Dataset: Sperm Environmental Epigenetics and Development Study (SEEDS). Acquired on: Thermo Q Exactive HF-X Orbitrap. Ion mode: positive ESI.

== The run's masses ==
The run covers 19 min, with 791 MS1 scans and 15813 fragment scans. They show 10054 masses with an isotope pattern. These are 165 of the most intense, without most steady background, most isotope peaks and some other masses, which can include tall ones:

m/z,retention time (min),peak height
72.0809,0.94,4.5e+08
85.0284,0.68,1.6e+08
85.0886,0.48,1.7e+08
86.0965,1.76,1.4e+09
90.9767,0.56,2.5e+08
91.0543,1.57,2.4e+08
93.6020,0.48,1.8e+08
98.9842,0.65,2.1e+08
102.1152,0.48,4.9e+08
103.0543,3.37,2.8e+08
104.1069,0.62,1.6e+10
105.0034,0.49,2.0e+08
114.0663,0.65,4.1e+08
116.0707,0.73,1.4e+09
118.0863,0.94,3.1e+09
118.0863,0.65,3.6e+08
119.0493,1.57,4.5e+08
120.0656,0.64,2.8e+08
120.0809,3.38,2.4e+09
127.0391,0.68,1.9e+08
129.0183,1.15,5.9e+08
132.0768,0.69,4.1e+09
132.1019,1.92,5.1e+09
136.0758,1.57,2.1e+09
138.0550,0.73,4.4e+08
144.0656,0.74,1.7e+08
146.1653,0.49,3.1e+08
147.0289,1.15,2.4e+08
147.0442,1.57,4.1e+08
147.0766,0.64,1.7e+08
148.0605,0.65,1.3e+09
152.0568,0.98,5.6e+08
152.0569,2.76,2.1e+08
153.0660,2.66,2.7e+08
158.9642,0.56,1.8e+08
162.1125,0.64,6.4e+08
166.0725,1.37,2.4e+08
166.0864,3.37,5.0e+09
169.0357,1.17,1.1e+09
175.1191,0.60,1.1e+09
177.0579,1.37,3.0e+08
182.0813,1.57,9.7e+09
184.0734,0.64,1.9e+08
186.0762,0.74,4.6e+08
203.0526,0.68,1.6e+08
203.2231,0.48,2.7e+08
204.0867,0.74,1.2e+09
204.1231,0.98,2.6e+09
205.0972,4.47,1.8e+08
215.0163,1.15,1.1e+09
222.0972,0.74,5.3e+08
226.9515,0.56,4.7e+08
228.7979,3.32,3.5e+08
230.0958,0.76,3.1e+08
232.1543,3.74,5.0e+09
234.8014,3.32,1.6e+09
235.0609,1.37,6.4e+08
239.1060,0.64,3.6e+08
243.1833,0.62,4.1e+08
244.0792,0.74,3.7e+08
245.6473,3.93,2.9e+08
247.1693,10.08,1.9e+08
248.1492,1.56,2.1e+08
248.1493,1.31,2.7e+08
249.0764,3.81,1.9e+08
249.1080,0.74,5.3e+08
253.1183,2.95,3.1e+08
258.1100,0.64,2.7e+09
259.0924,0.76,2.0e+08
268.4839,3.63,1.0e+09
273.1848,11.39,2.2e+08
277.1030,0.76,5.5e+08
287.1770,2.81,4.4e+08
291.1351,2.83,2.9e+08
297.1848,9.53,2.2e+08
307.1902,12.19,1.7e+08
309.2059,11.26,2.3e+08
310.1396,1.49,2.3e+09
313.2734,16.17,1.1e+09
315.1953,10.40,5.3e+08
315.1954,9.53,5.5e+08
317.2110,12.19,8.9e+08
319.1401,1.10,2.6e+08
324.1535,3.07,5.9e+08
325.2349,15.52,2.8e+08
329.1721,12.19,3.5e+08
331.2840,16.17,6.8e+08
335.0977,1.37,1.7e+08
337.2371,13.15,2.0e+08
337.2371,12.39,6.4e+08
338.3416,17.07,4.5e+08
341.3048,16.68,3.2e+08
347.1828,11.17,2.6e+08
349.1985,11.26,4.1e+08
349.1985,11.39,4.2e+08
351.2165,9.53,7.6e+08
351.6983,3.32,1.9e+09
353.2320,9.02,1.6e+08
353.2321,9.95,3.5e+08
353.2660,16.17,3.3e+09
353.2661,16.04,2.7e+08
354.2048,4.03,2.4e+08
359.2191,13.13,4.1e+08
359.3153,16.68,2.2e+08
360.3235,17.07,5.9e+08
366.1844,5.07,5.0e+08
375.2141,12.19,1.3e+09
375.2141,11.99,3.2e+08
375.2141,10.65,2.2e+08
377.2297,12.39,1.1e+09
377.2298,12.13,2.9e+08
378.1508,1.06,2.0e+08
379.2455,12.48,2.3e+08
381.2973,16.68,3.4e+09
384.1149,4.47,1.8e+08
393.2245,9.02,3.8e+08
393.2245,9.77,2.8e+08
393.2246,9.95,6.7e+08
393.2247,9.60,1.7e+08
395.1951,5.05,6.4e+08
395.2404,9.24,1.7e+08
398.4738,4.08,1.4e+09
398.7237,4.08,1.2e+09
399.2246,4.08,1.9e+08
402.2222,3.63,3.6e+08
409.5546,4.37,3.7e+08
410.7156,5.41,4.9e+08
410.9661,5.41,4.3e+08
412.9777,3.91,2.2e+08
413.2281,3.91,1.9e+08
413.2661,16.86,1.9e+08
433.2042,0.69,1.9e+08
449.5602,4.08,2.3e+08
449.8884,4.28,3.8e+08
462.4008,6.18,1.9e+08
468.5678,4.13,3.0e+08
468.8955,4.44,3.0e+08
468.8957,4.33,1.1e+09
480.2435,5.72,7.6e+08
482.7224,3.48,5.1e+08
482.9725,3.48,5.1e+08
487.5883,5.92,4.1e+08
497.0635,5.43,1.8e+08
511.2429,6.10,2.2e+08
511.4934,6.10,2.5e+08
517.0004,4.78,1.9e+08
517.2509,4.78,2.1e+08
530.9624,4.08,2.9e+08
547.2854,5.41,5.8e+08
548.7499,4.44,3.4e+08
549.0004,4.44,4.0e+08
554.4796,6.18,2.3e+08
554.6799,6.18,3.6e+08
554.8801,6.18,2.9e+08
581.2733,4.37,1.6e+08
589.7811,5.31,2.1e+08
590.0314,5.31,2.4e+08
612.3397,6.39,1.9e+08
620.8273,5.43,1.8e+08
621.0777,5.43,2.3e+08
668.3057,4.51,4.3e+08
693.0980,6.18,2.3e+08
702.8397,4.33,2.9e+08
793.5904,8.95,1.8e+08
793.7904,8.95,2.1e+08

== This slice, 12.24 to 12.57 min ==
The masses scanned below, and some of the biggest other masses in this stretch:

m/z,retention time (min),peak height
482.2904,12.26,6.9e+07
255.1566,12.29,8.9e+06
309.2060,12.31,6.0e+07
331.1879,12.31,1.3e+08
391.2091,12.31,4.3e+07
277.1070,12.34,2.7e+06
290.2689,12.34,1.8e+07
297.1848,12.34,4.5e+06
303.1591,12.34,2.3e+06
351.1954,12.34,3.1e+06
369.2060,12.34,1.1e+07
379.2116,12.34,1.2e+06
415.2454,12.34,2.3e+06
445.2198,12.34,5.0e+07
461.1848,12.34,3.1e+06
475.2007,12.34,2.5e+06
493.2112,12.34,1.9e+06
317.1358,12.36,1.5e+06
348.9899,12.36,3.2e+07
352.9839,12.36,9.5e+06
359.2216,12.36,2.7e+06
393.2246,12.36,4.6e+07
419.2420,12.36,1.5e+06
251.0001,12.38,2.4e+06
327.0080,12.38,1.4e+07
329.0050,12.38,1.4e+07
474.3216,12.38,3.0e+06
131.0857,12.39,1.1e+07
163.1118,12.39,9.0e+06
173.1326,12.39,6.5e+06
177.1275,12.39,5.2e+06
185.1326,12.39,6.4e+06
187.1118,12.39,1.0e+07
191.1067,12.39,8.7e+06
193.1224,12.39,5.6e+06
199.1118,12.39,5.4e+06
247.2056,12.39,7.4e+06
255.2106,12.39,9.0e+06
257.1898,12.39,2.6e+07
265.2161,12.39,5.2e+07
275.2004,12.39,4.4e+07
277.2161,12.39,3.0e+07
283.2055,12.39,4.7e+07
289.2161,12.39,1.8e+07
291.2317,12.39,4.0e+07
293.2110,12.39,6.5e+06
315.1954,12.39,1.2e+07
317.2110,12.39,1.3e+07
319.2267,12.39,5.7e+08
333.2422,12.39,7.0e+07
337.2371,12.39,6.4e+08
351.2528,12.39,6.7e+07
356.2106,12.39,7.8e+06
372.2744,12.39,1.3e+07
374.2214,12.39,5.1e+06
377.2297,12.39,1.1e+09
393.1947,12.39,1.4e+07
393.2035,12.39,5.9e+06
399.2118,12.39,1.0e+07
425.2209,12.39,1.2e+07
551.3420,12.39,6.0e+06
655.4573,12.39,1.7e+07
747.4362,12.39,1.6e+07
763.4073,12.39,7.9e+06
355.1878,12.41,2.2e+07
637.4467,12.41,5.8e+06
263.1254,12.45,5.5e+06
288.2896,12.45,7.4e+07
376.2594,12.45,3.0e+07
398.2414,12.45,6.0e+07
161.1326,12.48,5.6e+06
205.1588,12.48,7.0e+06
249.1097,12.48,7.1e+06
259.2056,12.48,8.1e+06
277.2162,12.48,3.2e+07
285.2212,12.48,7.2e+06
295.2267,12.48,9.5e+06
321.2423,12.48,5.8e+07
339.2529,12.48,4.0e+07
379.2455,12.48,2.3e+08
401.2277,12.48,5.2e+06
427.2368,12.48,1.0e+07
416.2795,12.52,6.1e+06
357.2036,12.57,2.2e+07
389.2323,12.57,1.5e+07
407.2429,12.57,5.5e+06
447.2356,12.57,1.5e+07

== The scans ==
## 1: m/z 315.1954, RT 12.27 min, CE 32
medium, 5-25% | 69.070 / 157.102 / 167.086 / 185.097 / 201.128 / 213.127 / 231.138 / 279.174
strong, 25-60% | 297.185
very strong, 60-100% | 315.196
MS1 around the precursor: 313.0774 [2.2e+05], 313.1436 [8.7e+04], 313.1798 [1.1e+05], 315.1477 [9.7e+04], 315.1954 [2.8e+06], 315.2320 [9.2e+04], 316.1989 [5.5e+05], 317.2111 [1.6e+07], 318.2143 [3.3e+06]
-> The ion is C20H27O3+. Estimated probability 1.00.
Peaks: 315.196: C20H27O3+ (precursor); 297.185: C20H25O2+ loss of H2O; 279.174: C20H23O+ loss of 2 H2O; 231.138: C15H19O2+ loss of C5H8O; 213.127: C15H17O+; 201.128: C14H17O+; 185.097: C13H13O+; 167.086: C13H11+; 157.102: C12H13+; 69.070: C5H9+

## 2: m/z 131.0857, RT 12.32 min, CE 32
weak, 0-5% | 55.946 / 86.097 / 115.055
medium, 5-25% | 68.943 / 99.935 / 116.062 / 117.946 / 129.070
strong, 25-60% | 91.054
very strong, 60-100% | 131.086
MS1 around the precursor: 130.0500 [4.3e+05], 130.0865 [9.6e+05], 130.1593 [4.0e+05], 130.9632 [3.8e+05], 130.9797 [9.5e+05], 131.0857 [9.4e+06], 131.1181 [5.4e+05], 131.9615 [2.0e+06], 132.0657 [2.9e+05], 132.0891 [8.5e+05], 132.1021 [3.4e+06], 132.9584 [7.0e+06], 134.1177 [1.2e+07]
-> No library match. No formula scored well. By mass alone: 129.070 C10H9+, 91.054 C7H7+. Often a marker: 91.054 (benzyl or tropylium); isomers are possible.

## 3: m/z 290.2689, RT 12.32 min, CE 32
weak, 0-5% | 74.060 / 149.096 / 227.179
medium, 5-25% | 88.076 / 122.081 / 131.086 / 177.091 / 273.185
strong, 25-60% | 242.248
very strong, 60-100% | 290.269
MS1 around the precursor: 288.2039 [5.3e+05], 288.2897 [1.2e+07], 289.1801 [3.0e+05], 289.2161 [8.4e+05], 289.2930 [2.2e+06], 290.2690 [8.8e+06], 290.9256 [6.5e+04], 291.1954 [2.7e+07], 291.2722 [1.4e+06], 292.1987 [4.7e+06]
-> C16H36NO3+; most likely C16H35NO3 as [M+H]+. No structure assigned. Estimated probability 0.84.
Peaks: 290.269: C16H36NO3+ (precursor); 242.248: C15H32NO+ loss of CH4O2; 122.081: C4H12NO3+; 88.076: C4H10NO+; 74.060: C3H8NO+
Possible structures for C16H35NO3 [M+H]+ (probability): N,N-bis(2-hydroxyethyl)dodecan-1-amine oxide, CCCCCCCCCCCC[N+]([O-])(CCO)CCO, p=0.45; something else, p=0.55

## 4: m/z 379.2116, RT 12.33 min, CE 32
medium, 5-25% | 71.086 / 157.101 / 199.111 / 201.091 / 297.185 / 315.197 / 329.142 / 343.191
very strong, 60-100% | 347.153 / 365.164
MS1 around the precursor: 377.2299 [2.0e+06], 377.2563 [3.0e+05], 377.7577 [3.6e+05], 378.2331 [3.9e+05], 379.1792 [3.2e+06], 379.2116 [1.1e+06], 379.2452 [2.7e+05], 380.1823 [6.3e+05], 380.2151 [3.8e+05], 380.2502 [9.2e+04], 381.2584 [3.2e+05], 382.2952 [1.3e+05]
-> Best ion formula, uncertain: C21H31O6+. The call may need more than this one scan. Much of the strong signal is not assigned to this ion. The spectrum may be mixed.

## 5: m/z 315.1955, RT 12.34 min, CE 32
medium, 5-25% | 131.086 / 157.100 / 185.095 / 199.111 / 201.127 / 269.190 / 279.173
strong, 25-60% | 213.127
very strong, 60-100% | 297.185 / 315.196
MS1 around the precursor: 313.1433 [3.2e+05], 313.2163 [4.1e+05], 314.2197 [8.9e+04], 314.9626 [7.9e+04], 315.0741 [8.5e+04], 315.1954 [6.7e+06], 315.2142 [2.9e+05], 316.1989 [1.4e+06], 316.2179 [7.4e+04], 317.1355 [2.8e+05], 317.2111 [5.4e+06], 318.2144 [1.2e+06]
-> The ion is C20H27O3+. Estimated probability 1.00.
Peaks: 315.196: C20H27O3+ (precursor); 297.185: C20H25O2+ loss of H2O; 269.190: C19H25O+ loss of CH2O2; 213.127: C15H17O+; 199.111: C14H15O+; 131.086: C10H11+

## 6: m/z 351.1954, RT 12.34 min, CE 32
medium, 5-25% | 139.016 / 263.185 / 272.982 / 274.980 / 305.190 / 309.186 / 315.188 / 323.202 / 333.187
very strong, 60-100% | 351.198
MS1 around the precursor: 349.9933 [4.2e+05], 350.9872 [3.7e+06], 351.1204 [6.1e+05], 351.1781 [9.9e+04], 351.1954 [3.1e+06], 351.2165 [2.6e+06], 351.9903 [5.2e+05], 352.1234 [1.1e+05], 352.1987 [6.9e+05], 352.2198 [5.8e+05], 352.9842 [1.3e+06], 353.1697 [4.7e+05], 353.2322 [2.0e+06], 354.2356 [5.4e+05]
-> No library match. No formula scored well. Precursor loses CO to 323.202, C2H2O to 309.186, CH2O2 to 305.190. The spectrum may be mixed.

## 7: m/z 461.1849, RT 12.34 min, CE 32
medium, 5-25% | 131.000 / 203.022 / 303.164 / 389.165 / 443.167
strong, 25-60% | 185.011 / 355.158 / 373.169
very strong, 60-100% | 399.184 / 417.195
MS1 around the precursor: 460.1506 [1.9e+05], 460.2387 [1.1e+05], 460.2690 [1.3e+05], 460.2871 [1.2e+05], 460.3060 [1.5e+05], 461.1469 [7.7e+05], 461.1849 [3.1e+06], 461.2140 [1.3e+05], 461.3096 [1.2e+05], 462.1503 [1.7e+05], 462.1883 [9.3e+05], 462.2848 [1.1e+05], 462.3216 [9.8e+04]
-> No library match. Candidate ion formulas, none certain: C22H29N4O5S+ 0.51. If right, neutral C22H28N4O5S, [M+H]+. Assuming C22H29N4O5S+: assigned product ions: 417.195 C21H29N4O3S+, 399.184 C21H27N4O2S+, 389.165 C19H25N4O3S+, 373.169 C19H25N4O2S+, 355.158 C18H27O5S+, 303.164 C16H23N4S+. Precursor loses CO2 to 417.195.

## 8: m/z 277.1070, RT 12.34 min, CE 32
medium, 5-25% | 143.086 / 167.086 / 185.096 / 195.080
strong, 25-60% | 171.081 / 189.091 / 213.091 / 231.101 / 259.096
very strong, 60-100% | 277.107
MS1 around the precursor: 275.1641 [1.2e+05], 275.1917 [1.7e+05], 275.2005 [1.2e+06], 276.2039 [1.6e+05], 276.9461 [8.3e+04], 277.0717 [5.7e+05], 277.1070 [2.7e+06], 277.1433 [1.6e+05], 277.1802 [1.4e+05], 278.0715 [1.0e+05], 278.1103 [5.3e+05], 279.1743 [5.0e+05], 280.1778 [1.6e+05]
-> C15H17O5+; most likely C15H16O5 as [M+H]+. No structure assigned. Estimated probability 0.92.
Peaks: 277.107: C15H17O5+ (precursor); 259.096: C15H15O4+ loss of H2O; 231.101: C14H15O3+ loss of CH2O2; 213.091: C14H13O2+ loss of CH2O2 + H2O; 195.080: C14H11O+; 189.091: C12H13O2+ loss of C3H4O3; 185.096: C13H13O+ loss of C2H4O4; 171.081: C12H11O+; 167.086: C13H11+; 143.086: C11H11+

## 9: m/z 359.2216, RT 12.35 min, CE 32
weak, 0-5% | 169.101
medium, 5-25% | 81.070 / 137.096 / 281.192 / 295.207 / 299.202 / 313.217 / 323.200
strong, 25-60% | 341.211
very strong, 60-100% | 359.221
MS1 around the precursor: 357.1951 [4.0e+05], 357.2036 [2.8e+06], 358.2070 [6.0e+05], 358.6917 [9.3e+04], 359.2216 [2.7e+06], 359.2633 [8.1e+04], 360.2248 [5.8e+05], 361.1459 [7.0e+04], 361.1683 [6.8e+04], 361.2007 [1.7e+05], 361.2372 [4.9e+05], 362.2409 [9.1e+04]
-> The ion is C22H31O4+. Estimated probability 1.00.
Peaks: 359.221: C22H31O4+ (precursor); 341.211: C22H29O3+ loss of H2O; 323.200: C22H27O2+ loss of 2 H2O; 313.217: C21H29O2+ loss of CH2O2; 299.202: C20H27O2+ loss of C2H4O2; 169.101: C13H13+; 137.096: C9H13O+; 81.070: C6H9+

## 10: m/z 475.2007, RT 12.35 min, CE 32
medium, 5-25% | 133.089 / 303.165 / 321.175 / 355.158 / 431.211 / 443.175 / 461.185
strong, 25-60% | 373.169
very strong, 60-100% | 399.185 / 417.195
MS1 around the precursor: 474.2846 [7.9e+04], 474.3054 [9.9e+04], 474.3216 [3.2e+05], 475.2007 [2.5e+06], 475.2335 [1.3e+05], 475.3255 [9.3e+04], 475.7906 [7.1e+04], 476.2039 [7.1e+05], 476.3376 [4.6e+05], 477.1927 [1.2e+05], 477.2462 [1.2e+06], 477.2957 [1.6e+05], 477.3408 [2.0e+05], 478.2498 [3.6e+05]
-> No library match. Candidate ion formulas, none certain: C23H31N4O5S+ 0.24. Precursor loses CH4O to 443.175.

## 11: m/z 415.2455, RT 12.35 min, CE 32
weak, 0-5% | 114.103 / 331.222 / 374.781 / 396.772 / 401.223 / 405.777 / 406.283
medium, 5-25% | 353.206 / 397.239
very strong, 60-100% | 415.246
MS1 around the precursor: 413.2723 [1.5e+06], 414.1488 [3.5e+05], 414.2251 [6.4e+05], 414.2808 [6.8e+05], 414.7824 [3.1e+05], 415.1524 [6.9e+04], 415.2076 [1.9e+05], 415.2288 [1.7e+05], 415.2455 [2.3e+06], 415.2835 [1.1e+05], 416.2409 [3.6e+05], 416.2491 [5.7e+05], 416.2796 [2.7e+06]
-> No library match. No formula scored well. By mass alone: 114.103 C5H12N3+.

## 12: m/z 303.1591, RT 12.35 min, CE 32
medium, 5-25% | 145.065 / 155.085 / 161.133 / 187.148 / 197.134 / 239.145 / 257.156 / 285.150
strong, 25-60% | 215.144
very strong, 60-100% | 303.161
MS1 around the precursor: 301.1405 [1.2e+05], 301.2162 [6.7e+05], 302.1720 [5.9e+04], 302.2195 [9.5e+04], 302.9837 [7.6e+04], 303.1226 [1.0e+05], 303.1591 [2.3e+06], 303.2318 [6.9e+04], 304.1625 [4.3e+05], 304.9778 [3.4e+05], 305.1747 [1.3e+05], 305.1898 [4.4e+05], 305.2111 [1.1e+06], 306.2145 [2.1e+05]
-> The ion is C18H23O4+. Estimated probability 0.95.
Peaks: 303.161: C18H23O4+ (precursor); 285.150: C18H21O3+ loss of H2O; 215.144: C15H19O+ loss of C3H4O3; 187.148: C14H19+; 161.133: C12H17+; 155.085: C12H11+; 145.065: C10H9O+

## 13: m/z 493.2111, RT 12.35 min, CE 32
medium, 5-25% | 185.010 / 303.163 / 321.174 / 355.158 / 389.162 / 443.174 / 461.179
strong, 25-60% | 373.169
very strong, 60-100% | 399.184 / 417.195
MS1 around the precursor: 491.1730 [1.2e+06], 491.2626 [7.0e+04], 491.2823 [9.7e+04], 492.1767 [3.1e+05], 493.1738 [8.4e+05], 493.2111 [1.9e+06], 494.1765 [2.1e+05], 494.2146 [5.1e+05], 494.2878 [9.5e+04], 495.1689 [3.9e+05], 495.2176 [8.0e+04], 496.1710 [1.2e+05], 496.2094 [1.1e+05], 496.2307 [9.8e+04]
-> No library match. Candidate ion formulas, none certain: C23H33N4O6S+ 0.12.

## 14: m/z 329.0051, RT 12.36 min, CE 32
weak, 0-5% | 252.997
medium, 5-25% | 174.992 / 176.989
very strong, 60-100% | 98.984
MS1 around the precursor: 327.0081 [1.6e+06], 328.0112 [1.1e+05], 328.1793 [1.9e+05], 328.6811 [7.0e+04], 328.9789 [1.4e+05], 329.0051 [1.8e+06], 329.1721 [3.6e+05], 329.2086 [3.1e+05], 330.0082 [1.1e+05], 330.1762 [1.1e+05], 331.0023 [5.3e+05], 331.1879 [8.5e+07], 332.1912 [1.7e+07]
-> Best ion formula, uncertain: C9H19Cl3O4P+. What was isolated is the M+2 isotope of that ion. Estimated probability 0.78.

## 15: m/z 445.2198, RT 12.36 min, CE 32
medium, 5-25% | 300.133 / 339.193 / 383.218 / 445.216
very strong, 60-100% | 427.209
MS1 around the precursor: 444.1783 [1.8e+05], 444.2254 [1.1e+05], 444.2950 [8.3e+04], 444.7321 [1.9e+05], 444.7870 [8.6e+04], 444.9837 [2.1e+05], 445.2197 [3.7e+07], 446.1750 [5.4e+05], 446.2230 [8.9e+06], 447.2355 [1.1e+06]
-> Best ion formula, uncertain: C23H34NaO7+. Estimated probability 0.65.
Peaks: 445.216: C23H34NaO7+ (precursor); 427.209: C23H32NaO6+ loss of H2O; 339.193: C20H28NaO3+; 300.133: C16H21NaO4+•

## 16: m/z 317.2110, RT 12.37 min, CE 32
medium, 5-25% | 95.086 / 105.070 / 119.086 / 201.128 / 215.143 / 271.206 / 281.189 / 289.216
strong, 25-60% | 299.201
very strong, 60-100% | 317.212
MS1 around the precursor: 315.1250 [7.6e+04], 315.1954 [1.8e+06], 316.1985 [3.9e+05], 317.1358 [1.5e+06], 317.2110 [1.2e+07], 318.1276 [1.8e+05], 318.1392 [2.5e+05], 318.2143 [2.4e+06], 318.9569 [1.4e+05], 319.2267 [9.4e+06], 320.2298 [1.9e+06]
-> The ion is C20H29O3+. Estimated probability 1.00.
Peaks: 317.212: C20H29O3+ (precursor); 299.201: C20H27O2+ loss of H2O; 289.216: C19H29O2+ loss of CO; 271.206: C19H27O+ loss of CH2O2; 215.143: C15H19O+; 201.128: C14H17O+; 119.086: C9H11+; 105.070: C8H9+; 95.086: C7H11+

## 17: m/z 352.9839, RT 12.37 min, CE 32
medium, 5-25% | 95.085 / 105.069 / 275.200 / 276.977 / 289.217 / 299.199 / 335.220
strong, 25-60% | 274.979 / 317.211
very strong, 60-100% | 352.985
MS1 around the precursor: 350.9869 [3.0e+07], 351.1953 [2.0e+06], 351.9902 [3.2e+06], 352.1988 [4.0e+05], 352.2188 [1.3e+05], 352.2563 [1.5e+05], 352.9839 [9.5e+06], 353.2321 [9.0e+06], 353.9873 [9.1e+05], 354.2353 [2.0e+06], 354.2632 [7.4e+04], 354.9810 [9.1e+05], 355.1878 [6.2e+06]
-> Reads as inorganic or metal-containing ion. A better scan would help confirm this. Estimated probability 0.78.

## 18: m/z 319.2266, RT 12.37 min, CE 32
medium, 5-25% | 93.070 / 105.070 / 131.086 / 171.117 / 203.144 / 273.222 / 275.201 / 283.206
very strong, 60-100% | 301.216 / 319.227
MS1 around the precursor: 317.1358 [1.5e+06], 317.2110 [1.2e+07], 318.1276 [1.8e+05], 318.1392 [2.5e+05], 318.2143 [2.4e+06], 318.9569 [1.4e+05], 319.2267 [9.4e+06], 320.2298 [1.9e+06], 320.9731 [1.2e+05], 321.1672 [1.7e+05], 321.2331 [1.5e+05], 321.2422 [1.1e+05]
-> The ion is C20H31O3+. Estimated probability 1.00.
Peaks: 319.227: C20H31O3+ (precursor); 301.216: C20H29O2+ loss of H2O; 283.206: C20H27O+ loss of 2 H2O; 275.201: C18H27O2+ loss of C2H4O; 273.222: C19H29O+ loss of CH2O2; 171.117: C13H15+; 131.086: C10H11+; 105.070: C8H9+; 93.070: C7H9+

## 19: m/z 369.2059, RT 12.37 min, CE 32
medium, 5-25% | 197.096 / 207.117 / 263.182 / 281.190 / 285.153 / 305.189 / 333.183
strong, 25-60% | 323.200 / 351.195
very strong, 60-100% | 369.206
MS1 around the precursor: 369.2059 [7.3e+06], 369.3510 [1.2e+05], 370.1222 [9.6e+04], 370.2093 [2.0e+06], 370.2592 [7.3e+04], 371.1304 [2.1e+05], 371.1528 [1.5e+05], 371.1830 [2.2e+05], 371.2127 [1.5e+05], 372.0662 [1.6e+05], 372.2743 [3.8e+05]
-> The ion is C23H29O4+. Estimated probability 0.97.
Peaks: 369.206: C23H29O4+ (precursor); 351.195: C23H27O3+ loss of H2O; 323.200: C22H27O2+ loss of CH2O2; 305.189: C22H25O+ loss of CH2O2 + H2O; 281.190: C20H25O+ loss of C3H4O3; 207.117: C16H15+; 197.096: C14H13O+

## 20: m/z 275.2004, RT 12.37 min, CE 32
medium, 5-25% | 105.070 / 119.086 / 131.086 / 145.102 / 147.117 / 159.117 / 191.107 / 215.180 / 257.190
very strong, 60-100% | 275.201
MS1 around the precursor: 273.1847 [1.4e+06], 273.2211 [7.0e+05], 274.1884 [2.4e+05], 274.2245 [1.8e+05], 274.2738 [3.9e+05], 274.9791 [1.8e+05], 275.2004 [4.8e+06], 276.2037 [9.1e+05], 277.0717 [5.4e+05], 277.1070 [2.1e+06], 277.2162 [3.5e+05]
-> Comes out with scan 18, which has this ion among its fragments, so it may be a piece formed before the scan. Going by this scan only: The ion is C18H27O2+. Estimated probability 1.00.
Peaks: 275.201: C18H27O2+ (precursor); 257.190: C18H25O+ loss of H2O; 215.180: C16H23+ loss of C2H4O2; 191.107: C12H15O2+ loss of C6H12; 159.117: C12H15+; 147.117: C11H15+; 145.102: C11H13+; 131.086: C10H11+; 119.086: C9H11+; 105.070: C8H9+

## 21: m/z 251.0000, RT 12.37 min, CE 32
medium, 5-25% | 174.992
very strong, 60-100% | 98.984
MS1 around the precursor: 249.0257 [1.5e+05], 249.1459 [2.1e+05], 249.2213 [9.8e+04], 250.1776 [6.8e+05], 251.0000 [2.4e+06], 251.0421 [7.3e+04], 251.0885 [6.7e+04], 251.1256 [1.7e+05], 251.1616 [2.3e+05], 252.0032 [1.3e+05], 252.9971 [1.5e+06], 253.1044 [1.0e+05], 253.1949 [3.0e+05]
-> C6H14Cl2O4P+; most likely C6H13Cl2O4P as [M+H]+. No structure assigned. Estimated probability 0.95.
Possible structures for C6H13Cl2O4P [M+H]+ (probability): Bis-(1-chloro-2-propyl) phosphate, CC(CCl)OP(=O)(O)OC(C)CCl, p=0.48; something else, p=0.52

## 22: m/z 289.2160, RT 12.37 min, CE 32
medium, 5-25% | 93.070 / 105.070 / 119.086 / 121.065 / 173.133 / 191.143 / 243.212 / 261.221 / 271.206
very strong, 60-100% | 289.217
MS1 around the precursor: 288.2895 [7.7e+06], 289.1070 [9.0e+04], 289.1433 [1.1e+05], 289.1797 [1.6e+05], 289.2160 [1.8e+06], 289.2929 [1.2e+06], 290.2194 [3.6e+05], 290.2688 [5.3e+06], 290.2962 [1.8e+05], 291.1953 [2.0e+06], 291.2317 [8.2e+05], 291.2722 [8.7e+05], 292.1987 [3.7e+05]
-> The ion is C19H29O2+. Estimated probability 1.00.
Peaks: 289.217: C19H29O2+ (precursor); 271.206: C19H27O+ loss of H2O; 261.221: C18H29O+ loss of CO; 191.143: C13H19O+ loss of C6H10O; 173.133: C13H17+; 121.065: C8H9O+; 119.086: C9H11+; 105.070: C8H9+; 93.070: C7H9+

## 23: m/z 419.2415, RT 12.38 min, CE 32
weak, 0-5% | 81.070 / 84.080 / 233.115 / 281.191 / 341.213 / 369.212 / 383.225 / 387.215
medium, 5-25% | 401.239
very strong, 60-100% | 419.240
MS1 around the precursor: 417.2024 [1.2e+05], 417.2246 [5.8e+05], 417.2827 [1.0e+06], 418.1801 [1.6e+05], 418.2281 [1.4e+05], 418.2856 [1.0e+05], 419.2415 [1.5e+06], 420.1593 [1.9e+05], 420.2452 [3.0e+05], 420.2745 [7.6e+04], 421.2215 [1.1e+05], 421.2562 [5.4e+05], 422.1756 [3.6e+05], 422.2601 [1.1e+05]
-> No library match. No formula scored well. Precursor loses CH4O to 387.215. By mass alone: 81.070 C6H9+.

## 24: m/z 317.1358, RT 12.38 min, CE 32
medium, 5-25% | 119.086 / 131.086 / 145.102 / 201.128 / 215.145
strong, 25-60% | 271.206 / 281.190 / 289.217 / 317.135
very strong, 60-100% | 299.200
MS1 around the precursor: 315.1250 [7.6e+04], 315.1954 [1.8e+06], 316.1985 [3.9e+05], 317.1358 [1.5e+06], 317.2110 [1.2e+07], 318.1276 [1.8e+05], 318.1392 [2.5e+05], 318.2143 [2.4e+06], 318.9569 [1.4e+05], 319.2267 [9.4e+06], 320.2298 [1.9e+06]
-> C16H22NaO5+; most likely C16H22O5 as [M+Na]+. No structure assigned. Estimated probability 0.80. The spectrum may be mixed.
Peaks: 317.135: C16H22NaO5+ (precursor); 201.128: C14H17O+; 145.102: C11H13+; 131.086: C10H11+; 119.086: C9H11+

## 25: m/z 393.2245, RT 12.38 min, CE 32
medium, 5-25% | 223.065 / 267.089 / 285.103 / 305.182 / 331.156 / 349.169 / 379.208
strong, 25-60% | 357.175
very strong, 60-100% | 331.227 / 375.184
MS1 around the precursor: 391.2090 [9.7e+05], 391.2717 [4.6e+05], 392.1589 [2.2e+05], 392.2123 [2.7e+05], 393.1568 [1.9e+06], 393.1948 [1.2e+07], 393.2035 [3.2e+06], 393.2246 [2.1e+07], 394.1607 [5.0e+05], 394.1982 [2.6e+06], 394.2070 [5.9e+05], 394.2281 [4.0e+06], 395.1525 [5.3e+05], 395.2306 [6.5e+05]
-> Best ion formula, uncertain: C20H34NaO6+. A better scan would help confirm this.

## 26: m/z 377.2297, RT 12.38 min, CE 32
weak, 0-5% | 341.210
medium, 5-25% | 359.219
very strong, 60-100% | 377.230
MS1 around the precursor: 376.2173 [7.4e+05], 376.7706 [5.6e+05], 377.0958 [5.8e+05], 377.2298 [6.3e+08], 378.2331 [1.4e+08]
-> Tentatively dinoprost, CCCCCC(O)C=CC1C(O)CC(O)C1CC=CCCCC(=O)O (C20H34O5, [M+Na]+). Estimated probability 0.68. Likely class: Fatty Acyls.
Peaks: 377.230: C20H34NaO5+ (precursor); 359.219: C20H32NaO4+ loss of H2O
Possible structures for C20H34O5 [M+Na]+ (probability): dinoprost, CCCCCC(O)C=CC1C(O)CC(O)C1CC=CCCCC(=O)O, p=0.68; 5-F2c-IsoP, CCCCCC=CCC1C(O)CC(O)C1C=CC(O)CCCC(=O)O, p=0.05; CCCCCC1C(=O)CC(O)C1C=CC(O)CCCCCCC(=O)O, p=0.04; CCC(O)C=CC1C(O)CC(O)C1CC=CCCCCCCC(=O)O, p=0.04; something else, p=0.19

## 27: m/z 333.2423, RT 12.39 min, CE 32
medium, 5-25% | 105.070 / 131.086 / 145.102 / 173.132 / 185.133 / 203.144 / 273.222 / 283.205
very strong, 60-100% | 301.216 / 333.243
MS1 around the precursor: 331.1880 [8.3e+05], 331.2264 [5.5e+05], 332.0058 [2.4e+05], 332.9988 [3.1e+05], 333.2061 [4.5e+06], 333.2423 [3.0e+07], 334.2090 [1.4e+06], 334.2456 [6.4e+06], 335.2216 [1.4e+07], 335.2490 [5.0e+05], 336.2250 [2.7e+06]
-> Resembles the [M+H-H2O]+ spectrum of Prostaglandin A1 (CCCCCC(O)C=CC1C=CC(=O)C1CCCCCCC(=O)O, m/z 319.2268); the precursor differs by +CH2. That gives C21H33O3+. Suggests one more CH2 (methylated form or homolog). The formula is firmer than the structure.
Peaks: 333.243: C21H33O3+ (precursor); 301.216: C20H29O2+ loss of CH4O; 283.205: C20H27O+; 273.222: C19H29O+ loss of C2H4O2; 203.144: C14H19O+; 185.133: C14H17+; 173.132: C13H17+; 145.102: C11H13+; 131.086: C10H11+; 105.070: C8H9+

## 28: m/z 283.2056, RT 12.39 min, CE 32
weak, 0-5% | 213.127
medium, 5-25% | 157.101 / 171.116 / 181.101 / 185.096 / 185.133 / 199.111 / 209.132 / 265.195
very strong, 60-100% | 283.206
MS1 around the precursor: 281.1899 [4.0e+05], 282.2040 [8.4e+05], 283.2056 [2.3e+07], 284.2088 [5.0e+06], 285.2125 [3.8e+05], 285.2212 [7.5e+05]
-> Appears at about the same time as scan 18, and together they fit one molecule, C20H30O3, as [M+H]+ there and [M+H-2H2O]+ here. The ion is then C20H27O+.
Peaks: 283.206: C20H27O+ (precursor); 265.195: C20H25+ loss of H2O; 209.132: C16H17+ loss of C4H10O; 199.111: C14H15O+ loss of C6H12; 185.133: C14H17+ loss of C6H10O; 185.096: C13H13O+ loss of C7H14; 181.101: C14H13+; 171.116: C13H15+; 157.101: C12H13+

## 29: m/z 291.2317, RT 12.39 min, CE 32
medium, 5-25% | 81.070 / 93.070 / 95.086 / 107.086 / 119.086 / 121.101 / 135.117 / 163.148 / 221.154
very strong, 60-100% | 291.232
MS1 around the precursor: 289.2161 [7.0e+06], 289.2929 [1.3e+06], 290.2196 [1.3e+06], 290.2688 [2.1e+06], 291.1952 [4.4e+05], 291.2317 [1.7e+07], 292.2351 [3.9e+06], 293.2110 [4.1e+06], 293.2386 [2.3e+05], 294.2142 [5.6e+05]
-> The ion is C19H31O2+. Estimated probability 1.00.
Peaks: 291.232: C19H31O2+ (precursor); 221.154: C14H21O2+ loss of C5H10; 163.148: C12H19+; 135.117: C10H15+; 121.101: C9H13+; 119.086: C9H11+; 107.086: C8H11+; 95.086: C7H11+; 93.070: C7H9+; 81.070: C6H9+

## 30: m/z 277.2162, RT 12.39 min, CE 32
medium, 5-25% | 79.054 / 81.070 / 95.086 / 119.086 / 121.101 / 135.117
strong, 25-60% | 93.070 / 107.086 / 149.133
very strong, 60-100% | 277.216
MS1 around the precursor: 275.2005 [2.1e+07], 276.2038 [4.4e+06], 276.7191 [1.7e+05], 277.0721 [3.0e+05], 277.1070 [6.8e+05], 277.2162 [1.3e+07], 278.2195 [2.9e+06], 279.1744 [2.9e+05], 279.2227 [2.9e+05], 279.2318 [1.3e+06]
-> The ion is C18H29O2+. Estimated probability 1.00.
Peaks: 277.216: C18H29O2+ (precursor); 149.133: C11H17+; 135.117: C10H15+; 121.101: C9H13+; 119.086: C9H11+; 107.086: C8H11+; 95.086: C7H11+; 93.070: C7H9+; 81.070: C6H9+; 79.054: C6H7+

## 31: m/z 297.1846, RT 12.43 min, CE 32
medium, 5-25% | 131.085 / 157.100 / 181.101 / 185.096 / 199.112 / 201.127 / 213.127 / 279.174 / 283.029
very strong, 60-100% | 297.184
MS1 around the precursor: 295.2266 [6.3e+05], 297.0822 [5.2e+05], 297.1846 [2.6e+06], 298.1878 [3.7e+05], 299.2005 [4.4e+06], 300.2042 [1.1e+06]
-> The ion is C20H25O2+. Estimated probability 1.00.
Peaks: 297.184: C20H25O2+ (precursor); 279.174: C20H23O+ loss of H2O; 213.127: C15H17O+ loss of C5H8O; 201.127: C14H17O+ loss of C6H8O; 199.112: C14H15O+ loss of C6H10O; 185.096: C13H13O+; 181.101: C14H13+; 157.100: C12H13+; 131.085: C10H11+

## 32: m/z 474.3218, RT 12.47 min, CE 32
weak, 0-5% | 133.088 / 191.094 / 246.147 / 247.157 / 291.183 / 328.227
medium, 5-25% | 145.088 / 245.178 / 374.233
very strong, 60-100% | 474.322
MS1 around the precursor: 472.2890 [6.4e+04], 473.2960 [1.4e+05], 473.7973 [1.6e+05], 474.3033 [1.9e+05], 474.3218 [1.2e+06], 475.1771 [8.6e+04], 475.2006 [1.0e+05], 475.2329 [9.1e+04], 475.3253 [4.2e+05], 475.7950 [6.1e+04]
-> Best ion formula, uncertain: C28H44NO5+. Estimated probability 0.61.
Peaks: 474.322: C28H44NO5+ (precursor); 374.233: C22H32NO4+; 328.227: C21H30NO2+; 291.183: C17H25NO3+•; 247.157: C15H21NO2+•; 245.178: C16H23NO+•; 191.094: C11H13NO2+•; 145.088: C10H11N+•

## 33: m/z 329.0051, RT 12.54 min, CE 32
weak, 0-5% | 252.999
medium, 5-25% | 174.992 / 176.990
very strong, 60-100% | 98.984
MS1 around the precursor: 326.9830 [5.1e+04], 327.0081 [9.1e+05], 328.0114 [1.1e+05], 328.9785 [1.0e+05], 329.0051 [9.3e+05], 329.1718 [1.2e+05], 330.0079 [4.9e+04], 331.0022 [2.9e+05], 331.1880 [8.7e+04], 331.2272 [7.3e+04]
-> Best ion formula, uncertain: C9H19Cl3O4P+. What was isolated is the M+2 isotope of that ion. Estimated probability 0.78.

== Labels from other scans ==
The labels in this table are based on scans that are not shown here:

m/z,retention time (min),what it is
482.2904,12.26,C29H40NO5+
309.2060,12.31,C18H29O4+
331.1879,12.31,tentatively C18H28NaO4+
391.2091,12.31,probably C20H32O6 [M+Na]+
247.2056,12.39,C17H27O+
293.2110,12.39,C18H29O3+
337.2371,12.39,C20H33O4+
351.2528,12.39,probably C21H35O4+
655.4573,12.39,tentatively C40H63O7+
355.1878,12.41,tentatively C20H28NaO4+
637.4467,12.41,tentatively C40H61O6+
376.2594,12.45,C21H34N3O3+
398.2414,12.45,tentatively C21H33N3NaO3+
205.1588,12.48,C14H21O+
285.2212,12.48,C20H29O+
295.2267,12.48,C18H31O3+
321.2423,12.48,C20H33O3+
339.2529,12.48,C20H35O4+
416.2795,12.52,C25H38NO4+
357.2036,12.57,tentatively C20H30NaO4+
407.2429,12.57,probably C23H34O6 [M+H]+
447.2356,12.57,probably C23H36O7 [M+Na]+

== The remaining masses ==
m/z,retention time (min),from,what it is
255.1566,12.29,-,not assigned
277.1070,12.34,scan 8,probably C15H16O5 [M+H]+
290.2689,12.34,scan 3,probably C16H35NO3 [M+H]+
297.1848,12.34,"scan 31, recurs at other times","C20H25O2+ (perhaps background, or a peak's tail)"
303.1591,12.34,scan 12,C18H23O4+
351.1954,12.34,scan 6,not assigned
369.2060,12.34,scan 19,C23H29O4+
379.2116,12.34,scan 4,tentatively C21H31O6+ (the spectrum may be mixed)
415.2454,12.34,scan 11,not assigned
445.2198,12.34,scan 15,tentatively C23H34NaO7+
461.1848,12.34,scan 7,not assigned
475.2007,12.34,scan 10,not assigned
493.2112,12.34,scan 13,not assigned
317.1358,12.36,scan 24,probably C16H22O5 [M+Na]+ (the spectrum may be mixed)
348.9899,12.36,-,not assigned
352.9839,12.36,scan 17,probably an inorganic or metal-containing ion
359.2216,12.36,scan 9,C22H31O4+
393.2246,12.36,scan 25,tentatively C20H34NaO6+
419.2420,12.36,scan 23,not assigned
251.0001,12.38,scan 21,probably C6H13Cl2O4P [M+H]+
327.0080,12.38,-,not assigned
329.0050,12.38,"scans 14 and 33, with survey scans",probably an isotope peak of 327.0080
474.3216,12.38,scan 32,tentatively C28H44NO5+
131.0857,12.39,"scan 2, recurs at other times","not assigned (perhaps background, or a peak's tail)"
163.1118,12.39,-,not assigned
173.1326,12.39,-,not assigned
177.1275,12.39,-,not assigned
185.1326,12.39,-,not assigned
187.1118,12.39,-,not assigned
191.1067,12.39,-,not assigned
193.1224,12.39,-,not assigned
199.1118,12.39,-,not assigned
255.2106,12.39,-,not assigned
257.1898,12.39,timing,probably [M+H-2H2O]+ of the molecule that gives 293.2110 (C18H28O3)
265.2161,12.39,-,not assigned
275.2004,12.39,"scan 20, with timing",probably [M+H-H2O]+ of the molecule that gives 293.2110 (C18H28O3)
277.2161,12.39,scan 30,C18H29O2+
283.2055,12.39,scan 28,C20H27O+
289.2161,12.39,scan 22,C19H29O2+
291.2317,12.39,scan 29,C19H31O2+
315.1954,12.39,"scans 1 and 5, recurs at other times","C20H27O3+ (perhaps background, or a peak's tail)"
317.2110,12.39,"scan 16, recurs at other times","C20H29O3+ (perhaps background, or a peak's tail)"
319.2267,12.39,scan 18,C20H31O3+
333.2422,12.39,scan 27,C21H33O3+
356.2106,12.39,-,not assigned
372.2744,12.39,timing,probably [M+NH4]+ of the molecule that gives 377.2297 (tentatively dinoprost)
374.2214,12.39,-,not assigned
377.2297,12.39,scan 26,"tentatively dinoprost, C20H34O5 [M+Na]+"
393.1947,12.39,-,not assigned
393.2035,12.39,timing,probably [M+K]+ of the molecule that gives 377.2297 (tentatively dinoprost)
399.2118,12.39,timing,probably [M+2Na-H]+ of the molecule that gives 377.2297 (tentatively dinoprost)
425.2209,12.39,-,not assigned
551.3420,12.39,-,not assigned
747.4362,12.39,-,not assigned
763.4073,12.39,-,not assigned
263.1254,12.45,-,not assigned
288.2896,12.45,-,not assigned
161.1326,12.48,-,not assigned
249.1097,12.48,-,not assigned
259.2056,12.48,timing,probably [M+H-2H2O]+ of the molecule that gives 295.2267 (C18H30O3)
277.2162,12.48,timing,probably [M+H-H2O]+ of the molecule that gives 295.2267 (C18H30O3)
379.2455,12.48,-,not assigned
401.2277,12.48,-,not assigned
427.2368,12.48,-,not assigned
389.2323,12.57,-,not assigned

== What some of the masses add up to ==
- At 12.39 min, 4 masses probably come from one molecule, tentatively dinoprost (C20H34O5): 377.2297 [M+Na]+, 372.2744 [M+NH4]+, 393.2035 [M+K]+ and 399.2118 [M+2Na-H]+.
- At 12.39 min, 3 masses probably come from one molecule, C18H28O3: 293.2110 [M+H]+, 275.2004 [M+H-H2O]+ and 257.1898 [M+H-2H2O]+.
- At 12.48 min, 3 masses probably come from one molecule, C18H30O3: 295.2267 [M+H]+, 277.2162 [M+H-H2O]+ and 259.2056 [M+H-2H2O]+.